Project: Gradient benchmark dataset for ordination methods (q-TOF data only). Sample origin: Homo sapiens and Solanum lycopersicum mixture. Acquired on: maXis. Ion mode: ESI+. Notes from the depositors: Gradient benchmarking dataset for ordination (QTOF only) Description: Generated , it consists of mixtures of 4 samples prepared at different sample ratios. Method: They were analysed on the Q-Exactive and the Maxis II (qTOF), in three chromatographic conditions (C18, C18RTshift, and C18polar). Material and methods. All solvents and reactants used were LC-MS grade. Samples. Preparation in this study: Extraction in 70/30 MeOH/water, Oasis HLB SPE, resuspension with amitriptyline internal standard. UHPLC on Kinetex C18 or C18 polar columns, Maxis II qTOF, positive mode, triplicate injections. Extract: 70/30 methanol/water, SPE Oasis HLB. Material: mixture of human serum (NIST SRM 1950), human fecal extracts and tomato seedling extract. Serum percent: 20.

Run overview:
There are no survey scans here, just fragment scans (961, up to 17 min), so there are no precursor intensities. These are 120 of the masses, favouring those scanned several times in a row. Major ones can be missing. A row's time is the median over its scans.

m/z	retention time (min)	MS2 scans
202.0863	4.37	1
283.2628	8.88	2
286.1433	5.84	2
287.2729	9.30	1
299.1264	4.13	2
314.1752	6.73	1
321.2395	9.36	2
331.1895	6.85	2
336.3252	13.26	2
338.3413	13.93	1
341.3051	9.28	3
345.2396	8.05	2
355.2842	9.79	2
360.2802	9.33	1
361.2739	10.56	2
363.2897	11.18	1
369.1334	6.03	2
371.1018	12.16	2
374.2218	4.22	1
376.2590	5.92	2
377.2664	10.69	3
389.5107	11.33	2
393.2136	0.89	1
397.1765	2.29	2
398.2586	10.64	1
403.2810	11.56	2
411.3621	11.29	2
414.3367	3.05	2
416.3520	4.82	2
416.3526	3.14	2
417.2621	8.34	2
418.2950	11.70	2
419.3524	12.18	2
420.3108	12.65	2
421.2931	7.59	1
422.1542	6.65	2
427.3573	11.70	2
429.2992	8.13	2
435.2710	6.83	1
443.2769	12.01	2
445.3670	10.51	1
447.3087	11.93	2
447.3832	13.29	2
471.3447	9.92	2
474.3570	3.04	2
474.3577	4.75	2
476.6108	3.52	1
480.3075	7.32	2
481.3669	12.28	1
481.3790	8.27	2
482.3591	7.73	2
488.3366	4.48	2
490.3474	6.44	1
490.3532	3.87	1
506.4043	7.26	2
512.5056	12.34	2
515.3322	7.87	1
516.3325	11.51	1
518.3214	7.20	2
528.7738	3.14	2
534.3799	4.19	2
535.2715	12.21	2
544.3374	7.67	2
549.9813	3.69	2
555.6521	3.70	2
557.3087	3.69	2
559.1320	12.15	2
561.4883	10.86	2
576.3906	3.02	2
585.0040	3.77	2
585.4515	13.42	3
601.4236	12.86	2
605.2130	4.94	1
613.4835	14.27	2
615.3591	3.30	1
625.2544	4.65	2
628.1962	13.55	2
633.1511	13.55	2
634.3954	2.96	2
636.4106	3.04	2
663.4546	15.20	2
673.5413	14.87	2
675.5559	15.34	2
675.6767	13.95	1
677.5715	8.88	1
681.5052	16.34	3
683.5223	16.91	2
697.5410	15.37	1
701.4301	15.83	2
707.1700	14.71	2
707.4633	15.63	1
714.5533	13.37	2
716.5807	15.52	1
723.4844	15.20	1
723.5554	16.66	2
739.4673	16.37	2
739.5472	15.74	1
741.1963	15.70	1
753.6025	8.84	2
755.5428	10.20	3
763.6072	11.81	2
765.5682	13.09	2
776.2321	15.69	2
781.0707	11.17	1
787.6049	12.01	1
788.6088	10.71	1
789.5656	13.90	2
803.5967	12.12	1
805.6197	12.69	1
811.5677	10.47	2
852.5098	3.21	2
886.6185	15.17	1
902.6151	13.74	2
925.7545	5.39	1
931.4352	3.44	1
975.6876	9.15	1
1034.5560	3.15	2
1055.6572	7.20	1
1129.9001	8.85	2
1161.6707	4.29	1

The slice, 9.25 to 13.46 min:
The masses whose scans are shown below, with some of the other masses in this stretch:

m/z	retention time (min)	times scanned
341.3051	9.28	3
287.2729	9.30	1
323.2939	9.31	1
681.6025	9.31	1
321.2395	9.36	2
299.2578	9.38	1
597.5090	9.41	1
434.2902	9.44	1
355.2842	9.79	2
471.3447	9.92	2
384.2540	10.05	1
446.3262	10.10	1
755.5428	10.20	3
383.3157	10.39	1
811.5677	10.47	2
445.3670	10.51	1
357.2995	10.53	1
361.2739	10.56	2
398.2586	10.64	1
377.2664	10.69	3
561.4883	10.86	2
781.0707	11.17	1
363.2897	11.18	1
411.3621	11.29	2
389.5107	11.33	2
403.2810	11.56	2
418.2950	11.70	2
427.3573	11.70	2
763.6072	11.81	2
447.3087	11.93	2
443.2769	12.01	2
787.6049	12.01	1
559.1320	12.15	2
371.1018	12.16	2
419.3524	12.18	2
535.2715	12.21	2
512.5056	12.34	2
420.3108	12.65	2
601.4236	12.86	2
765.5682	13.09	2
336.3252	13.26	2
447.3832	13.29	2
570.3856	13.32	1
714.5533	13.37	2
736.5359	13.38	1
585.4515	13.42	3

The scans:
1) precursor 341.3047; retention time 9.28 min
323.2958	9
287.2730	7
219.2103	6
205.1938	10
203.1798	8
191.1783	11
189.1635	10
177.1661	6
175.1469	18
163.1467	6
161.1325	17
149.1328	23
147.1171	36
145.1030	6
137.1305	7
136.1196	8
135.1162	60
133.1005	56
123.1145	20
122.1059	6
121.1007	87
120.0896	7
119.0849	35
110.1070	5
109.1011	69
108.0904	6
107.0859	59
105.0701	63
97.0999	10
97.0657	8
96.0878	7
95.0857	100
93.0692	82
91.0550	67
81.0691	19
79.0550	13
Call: Ion formula C21H41O3+; adduct and structure open.
Annotated peaks:
- 323.2958 = C21H39O2+ (loss of H2O)
- 287.2730 = C21H35+ (loss of 3 H2O)
- 175.1469 = C13H19+
- 163.1467 = C12H19+
- 161.1325 = C12H17+
- 149.1328 = C11H17+
- 147.1171 = C11H15+
- 135.1162 = C10H15+
- 133.1005 = C10H13+
- 121.1007 = C9H13+
- 119.0849 = C9H11+
- 109.1011 = C8H13+
- 107.0859 = C8H11+
- 105.0701 = C8H9+
- 97.0999 = C7H13+
- 97.0657 = C6H9O+
- 95.0857 = C7H11+
- 93.0692 = C7H9+
- 91.0550 = C7H7+
- 81.0691 = C6H9+
- 79.0550 = C6H7+

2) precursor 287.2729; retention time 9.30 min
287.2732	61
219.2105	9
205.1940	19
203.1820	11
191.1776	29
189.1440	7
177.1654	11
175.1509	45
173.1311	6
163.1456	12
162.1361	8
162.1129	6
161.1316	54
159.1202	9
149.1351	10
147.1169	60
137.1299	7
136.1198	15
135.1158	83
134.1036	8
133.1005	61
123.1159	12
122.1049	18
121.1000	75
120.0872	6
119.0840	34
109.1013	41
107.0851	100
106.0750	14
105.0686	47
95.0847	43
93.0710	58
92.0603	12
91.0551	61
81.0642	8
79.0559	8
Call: Ion formula C21H35+; adduct and structure open.
Annotated peaks:
- 287.2732 = precursor
- 219.2105 = C16H27+ (loss of C5H8)
- 205.1940 = C15H25+ (loss of C6H10)
- 191.1776 = C14H23+ (loss of C7H12)
- 173.1311 = C13H17+
- 161.1316 = C12H17+
- 147.1169 = C11H15+
- 135.1158 = C10H15+
- 133.1005 = C10H13+
- 123.1159 = C9H15+
- 121.1000 = C9H13+
- 109.1013 = C8H13+
- 107.0851 = C8H11+
- 105.0686 = C8H9+
- 95.0847 = C7H11+
- 91.0551 = C7H7+

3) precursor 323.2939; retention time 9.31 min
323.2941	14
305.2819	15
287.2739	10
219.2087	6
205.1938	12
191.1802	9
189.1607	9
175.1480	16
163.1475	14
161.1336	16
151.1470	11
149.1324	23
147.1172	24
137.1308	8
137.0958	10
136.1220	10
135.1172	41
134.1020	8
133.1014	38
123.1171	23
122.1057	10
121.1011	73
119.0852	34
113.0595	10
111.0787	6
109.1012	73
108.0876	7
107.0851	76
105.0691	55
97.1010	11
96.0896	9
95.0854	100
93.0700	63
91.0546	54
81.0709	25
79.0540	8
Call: Ion formula C21H39O2+; adduct and structure open.
Annotated peaks:
- 323.2941 = precursor
- 305.2819 = C21H37O+ (loss of H2O)
- 287.2739 = C21H35+ (loss of 2 H2O)
- 219.2087 = C16H27+
- 205.1938 = C15H25+
- 191.1802 = C14H23+
- 175.1480 = C13H19+
- 163.1475 = C12H19+
- 151.1470 = C11H19+
- 149.1324 = C11H17+
- 147.1172 = C11H15+
- 137.0958 = C9H13O+
- 135.1172 = C10H15+
- 133.1014 = C10H13+
- 123.1171 = C9H15+
- 121.1011 = C9H13+
- 119.0852 = C9H11+
- 113.0595 = C6H9O2+
- 109.1012 = C8H13+
- 107.0851 = C8H11+
- 105.0691 = C8H9+
- 97.1010 = C7H13+
- 95.0854 = C7H11+
- 93.0700 = C7H9+
- 91.0546 = C7H7+
- 81.0709 = C6H9+
- 79.0540 = C6H7+

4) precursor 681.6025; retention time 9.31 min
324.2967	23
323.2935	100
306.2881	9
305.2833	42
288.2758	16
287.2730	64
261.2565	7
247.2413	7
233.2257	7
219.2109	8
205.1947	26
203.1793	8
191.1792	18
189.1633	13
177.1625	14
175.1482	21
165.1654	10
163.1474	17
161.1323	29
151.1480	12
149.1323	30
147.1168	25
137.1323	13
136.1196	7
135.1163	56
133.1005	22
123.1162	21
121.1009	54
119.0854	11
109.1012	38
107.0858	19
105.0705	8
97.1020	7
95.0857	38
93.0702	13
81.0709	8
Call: Ion formula C42H81O6+; adduct and structure open.
Annotated peaks:
- 323.2935 = C21H39O2+
- 305.2833 = C21H37O+
- 287.2730 = C21H35+
- 261.2565 = C19H33+
- 247.2413 = C18H31+
- 233.2257 = C17H29+
- 219.2109 = C16H27+
- 205.1947 = C15H25+
- 203.1793 = C15H23+
- 191.1792 = C14H23+
- 189.1633 = C14H21+
- 177.1625 = C13H21+
- 175.1482 = C13H19+
- 163.1474 = C12H19+
- 161.1323 = C12H17+
- 151.1480 = C11H19+
- 149.1323 = C11H17+
- 147.1168 = C11H15+
- 137.1323 = C10H17+
- 135.1163 = C10H15+
- 133.1005 = C10H13+
- 123.1162 = C9H15+
- 121.1009 = C9H13+
- 119.0854 = C9H11+
- 109.1012 = C8H13+
- 107.0858 = C8H11+
- 105.0705 = C8H9+
- 97.1020 = C7H13+
- 95.0857 = C7H11+
- 93.0702 = C7H9+
- 81.0709 = C6H9+

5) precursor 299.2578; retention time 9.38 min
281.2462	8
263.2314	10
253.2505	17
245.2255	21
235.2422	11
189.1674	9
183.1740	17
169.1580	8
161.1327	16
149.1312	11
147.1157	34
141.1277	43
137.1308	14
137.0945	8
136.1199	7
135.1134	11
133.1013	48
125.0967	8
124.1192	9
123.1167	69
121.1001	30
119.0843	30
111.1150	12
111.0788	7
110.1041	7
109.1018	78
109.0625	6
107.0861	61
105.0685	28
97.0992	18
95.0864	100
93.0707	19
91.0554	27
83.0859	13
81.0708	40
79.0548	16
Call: Ion formula C18H35O3+; adduct and structure open. Likely class: Fatty Acyls.
Annotated peaks:
- 281.2462 = C18H33O2+ (loss of H2O)
- 253.2505 = C17H33O+ (loss of CH2O2)
- 245.2255 = C18H29+ (loss of 3 H2O)
- 235.2422 = C17H31+ (loss of CH2O2 + H2O)
- 183.1740 = C12H23O+
- 169.1580 = C11H21O+
- 161.1327 = C12H17+
- 149.1312 = C11H17+
- 147.1157 = C11H15+
- 141.1277 = C9H17O+
- 133.1013 = C10H13+
- 125.0967 = C8H13O+
- 123.1167 = C9H15+
- 121.1001 = C9H13+
- 119.0843 = C9H11+
- 109.1018 = C8H13+
- 107.0861 = C8H11+
- 105.0685 = C8H9+
- 95.0864 = C7H11+
- 93.0707 = C7H9+
- 83.0859 = C6H11+
- 81.0708 = C6H9+
- 79.0548 = C6H7+

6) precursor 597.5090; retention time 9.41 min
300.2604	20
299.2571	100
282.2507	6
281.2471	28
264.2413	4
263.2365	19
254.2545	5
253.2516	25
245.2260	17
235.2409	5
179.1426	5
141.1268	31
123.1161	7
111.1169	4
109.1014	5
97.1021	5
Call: Ion formula C36H69O6+; adduct and structure open.
Annotated peaks:
- 299.2571 = C18H35O3+
- 281.2471 = C18H33O2+
- 263.2365 = C18H31O+
- 253.2516 = C17H33O+
- 245.2260 = C18H29+
- 235.2409 = C17H31+
- 179.1426 = C12H19O+
- 141.1268 = C9H17O+
- 123.1161 = C9H15+
- 111.1169 = C8H15+
- 109.1014 = C8H13+
- 97.1021 = C7H13+

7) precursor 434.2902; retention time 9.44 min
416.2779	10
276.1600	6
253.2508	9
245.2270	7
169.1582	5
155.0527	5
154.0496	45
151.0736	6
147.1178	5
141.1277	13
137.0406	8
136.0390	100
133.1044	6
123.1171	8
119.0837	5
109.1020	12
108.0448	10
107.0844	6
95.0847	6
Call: C25H40NO5+; most likely C25H39NO5 as [M+H]+. No structure assigned.
Annotated peaks:
- 416.2779 = C25H38NO4+ (loss of H2O)
- 276.1600 = C16H22NO3+
- 253.2508 = C17H33O+
- 245.2270 = C18H29+
- 169.1582 = C11H21O+
- 154.0496 = C7H8NO3+
- 147.1178 = C11H15+
- 141.1277 = C9H17O+
- 136.0390 = C7H6NO2+
- 123.1171 = C9H15+
- 109.1020 = C8H13+
- 108.0448 = C6H6NO+
- 107.0844 = C8H11+
- 95.0847 = C7H11+

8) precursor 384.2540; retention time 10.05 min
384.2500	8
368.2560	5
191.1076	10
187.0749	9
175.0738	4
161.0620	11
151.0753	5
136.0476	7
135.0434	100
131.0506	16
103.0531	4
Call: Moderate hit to guineensine, CC(C)CNC(=O)C=CC=CCCCCCCC=Cc1ccc2c(c1)OCO2; C24H33NO3 as [M+H]+. The formula is firmer than the structure. Chain isomers are possible.
Annotated peaks:
- 384.2500 = precursor
- 187.0749 = C12H11O2+
- 175.0738 = C11H11O2+
- 135.0434 = C8H7O2+
- 103.0531 = C8H7+

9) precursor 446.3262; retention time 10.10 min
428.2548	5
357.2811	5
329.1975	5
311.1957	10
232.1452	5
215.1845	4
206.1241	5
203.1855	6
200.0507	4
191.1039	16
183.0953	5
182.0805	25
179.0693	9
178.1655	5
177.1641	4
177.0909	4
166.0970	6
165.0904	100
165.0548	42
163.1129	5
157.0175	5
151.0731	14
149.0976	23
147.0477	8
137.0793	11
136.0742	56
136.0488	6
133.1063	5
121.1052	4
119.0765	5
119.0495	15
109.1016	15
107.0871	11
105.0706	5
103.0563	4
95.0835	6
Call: Ion formula C27H44NO4+; adduct and structure open.
Annotated peaks:
- 182.0805 = C9H12NO3+
- 179.0693 = C10H11O3+
- 177.1641 = C13H21+
- 177.0909 = C11H13O2+
- 165.0904 = C10H13O2+
- 165.0548 = C9H9O3+
- 136.0742 = C8H10NO+
- 119.0495 = C8H7O+
- 109.1016 = C8H13+
- 105.0706 = C8H9+

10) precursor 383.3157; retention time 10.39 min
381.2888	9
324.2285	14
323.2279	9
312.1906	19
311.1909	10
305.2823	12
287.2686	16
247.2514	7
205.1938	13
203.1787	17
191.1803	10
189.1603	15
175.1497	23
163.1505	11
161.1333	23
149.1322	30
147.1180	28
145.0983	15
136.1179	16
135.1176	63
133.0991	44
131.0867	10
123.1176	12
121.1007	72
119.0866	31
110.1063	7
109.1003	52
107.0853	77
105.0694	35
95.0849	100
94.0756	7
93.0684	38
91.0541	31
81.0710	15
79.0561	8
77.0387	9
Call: C23H43O4+; most likely C23H42O4 as [M+H]+. No structure assigned.
Annotated peaks:
- 305.2823 = C21H37O+ (loss of C2H6O3)
- 205.1938 = C15H25+
- 203.1787 = C15H23+
- 191.1803 = C14H23+
- 161.1333 = C12H17+
- 149.1322 = C11H17+
- 135.1176 = C10H15+
- 123.1176 = C9H15+
- 121.1007 = C9H13+
- 109.1003 = C8H13+
- 107.0853 = C8H11+
- 105.0694 = C8H9+
- 95.0849 = C7H11+
- 91.0541 = C7H7+
- 77.0387 = C6H5+

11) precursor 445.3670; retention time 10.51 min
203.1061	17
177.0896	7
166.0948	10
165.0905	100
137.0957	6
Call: Ion formula probably C29H49O3+. Likely class: Prenol lipids.
Annotated peaks:
- 203.1061 = C13H15O2+
- 177.0896 = C11H13O2+
- 165.0905 = C10H13O2+
- 137.0957 = C9H13O+

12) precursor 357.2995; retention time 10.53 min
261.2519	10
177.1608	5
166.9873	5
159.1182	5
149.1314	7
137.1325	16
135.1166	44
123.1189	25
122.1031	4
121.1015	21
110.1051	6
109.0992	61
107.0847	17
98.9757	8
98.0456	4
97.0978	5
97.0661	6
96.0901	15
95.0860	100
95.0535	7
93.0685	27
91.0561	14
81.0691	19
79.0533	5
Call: C21H41O4+; most likely C21H40O4 as [M+H]+. No structure assigned.
Annotated peaks:
- 149.1314 = C11H17+
- 137.1325 = C10H17+
- 135.1166 = C10H15+
- 121.1015 = C9H13+
- 107.0847 = C8H11+
- 95.0860 = C7H11+
- 93.0685 = C7H9+
- 81.0691 = C6H9+
- 79.0533 = C6H7+

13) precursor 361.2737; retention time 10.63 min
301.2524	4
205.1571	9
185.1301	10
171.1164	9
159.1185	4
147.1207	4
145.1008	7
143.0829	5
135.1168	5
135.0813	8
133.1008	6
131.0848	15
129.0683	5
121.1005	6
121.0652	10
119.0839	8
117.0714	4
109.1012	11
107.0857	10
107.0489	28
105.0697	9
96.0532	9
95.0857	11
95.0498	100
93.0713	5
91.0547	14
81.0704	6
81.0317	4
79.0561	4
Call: Ion formula C23H37O3+; adduct and structure open.
Annotated peaks:
- 301.2524 = C21H33O+ (loss of C2H4O2)
- 205.1571 = C14H21O+
- 171.1164 = C13H15+
- 145.1008 = C11H13+
- 135.1168 = C10H15+
- 135.0813 = C9H11O+
- 133.1008 = C10H13+
- 131.0848 = C10H11+
- 121.1005 = C9H13+
- 121.0652 = C8H9O+
- 109.1012 = C8H13+
- 107.0857 = C8H11+
- 107.0489 = C7H7O+
- 105.0697 = C8H9+
- 95.0857 = C7H11+
- 95.0498 = C6H7O+
- 91.0547 = C7H7+
- 81.0704 = C6H9+

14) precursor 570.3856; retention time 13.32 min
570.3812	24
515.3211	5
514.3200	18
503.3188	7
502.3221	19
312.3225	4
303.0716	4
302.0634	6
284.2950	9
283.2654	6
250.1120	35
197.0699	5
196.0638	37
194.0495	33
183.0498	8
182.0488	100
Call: Mass differences fit C4H8 to 514.3200, C5H8 to 502.3221. No confident formula. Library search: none.

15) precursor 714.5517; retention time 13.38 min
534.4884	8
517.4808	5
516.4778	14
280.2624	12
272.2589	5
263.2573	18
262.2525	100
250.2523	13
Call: C40H76NO9+; most likely C40H75NO9 as [M+H]+. No structure assigned.
Annotated peaks:
- 534.4884 = C34H64NO3+
- 516.4778 = C34H62NO2+
- 280.2624 = C18H34NO+
- 272.2589 = C16H34NO2+
- 262.2525 = C18H32N+
- 250.2523 = C17H32N+

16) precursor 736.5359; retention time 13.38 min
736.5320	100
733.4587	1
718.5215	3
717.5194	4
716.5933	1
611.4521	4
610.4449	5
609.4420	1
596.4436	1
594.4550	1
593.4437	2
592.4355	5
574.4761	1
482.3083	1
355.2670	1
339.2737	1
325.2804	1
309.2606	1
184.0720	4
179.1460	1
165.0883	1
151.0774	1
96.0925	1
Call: Comes out with scan 15, and the two masses fit one molecule, C40H75NO9, as [M+H]+ there and [M+Na]+ here. From this scan alone: Mass differences fit H2O to 718.5215. No confident formula. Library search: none.

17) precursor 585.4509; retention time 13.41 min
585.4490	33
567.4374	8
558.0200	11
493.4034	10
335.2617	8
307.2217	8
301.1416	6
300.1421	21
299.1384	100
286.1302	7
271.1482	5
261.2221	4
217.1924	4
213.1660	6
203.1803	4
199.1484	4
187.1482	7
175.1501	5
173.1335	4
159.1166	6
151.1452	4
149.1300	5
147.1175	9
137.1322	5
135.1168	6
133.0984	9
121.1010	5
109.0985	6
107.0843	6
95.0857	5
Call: Ion formula C37H61O5+; adduct and structure open. A better scan would help confirm this. Much of the strong signal is not assigned to this ion.

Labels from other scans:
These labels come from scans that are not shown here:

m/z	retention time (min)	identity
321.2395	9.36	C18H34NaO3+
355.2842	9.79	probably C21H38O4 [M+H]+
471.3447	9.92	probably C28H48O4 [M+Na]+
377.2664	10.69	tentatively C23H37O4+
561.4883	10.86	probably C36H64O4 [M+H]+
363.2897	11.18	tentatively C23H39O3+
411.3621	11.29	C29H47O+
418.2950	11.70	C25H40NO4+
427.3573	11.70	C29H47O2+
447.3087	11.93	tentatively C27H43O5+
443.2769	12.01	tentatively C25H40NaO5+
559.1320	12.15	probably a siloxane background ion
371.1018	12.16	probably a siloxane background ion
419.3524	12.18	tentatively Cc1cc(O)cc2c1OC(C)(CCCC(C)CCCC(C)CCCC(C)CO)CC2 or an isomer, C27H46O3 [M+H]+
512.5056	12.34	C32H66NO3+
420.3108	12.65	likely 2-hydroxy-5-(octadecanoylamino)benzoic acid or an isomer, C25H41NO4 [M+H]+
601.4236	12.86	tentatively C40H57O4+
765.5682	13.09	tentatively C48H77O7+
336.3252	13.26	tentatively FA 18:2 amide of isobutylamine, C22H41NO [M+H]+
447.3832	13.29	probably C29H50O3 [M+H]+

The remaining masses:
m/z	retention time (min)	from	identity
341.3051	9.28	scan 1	C21H41O3+
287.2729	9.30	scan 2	C21H35+
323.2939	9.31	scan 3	C21H39O2+
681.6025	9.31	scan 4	C42H81O6+
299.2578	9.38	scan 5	C18H35O3+
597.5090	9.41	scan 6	C36H69O6+
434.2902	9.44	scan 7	probably C25H39NO5 [M+H]+
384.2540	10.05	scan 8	tentatively guineensine or an isomer, C24H33NO3 [M+H]+
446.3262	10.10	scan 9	C27H44NO4+
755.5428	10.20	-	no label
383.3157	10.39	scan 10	probably C23H42O4 [M+H]+
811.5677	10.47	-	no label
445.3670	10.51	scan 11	tentatively C29H49O3+
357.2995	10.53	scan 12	probably C21H40O4 [M+H]+
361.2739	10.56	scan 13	C23H37O3+
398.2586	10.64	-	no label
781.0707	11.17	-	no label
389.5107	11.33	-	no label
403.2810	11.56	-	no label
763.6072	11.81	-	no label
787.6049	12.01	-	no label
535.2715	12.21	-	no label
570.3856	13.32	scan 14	no label
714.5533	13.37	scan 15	probably C40H75NO9 [M+H]+
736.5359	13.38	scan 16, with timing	probably [M+Na]+ of the molecule that gives 714.5533 (C40H75NO9)
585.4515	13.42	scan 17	probably C37H61O5+ (the spectrum may be mixed)

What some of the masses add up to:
- At 13.37 min, 2 masses probably come from one molecule, C40H75NO9: 714.5533 [M+H]+ and 736.5359 [M+Na]+.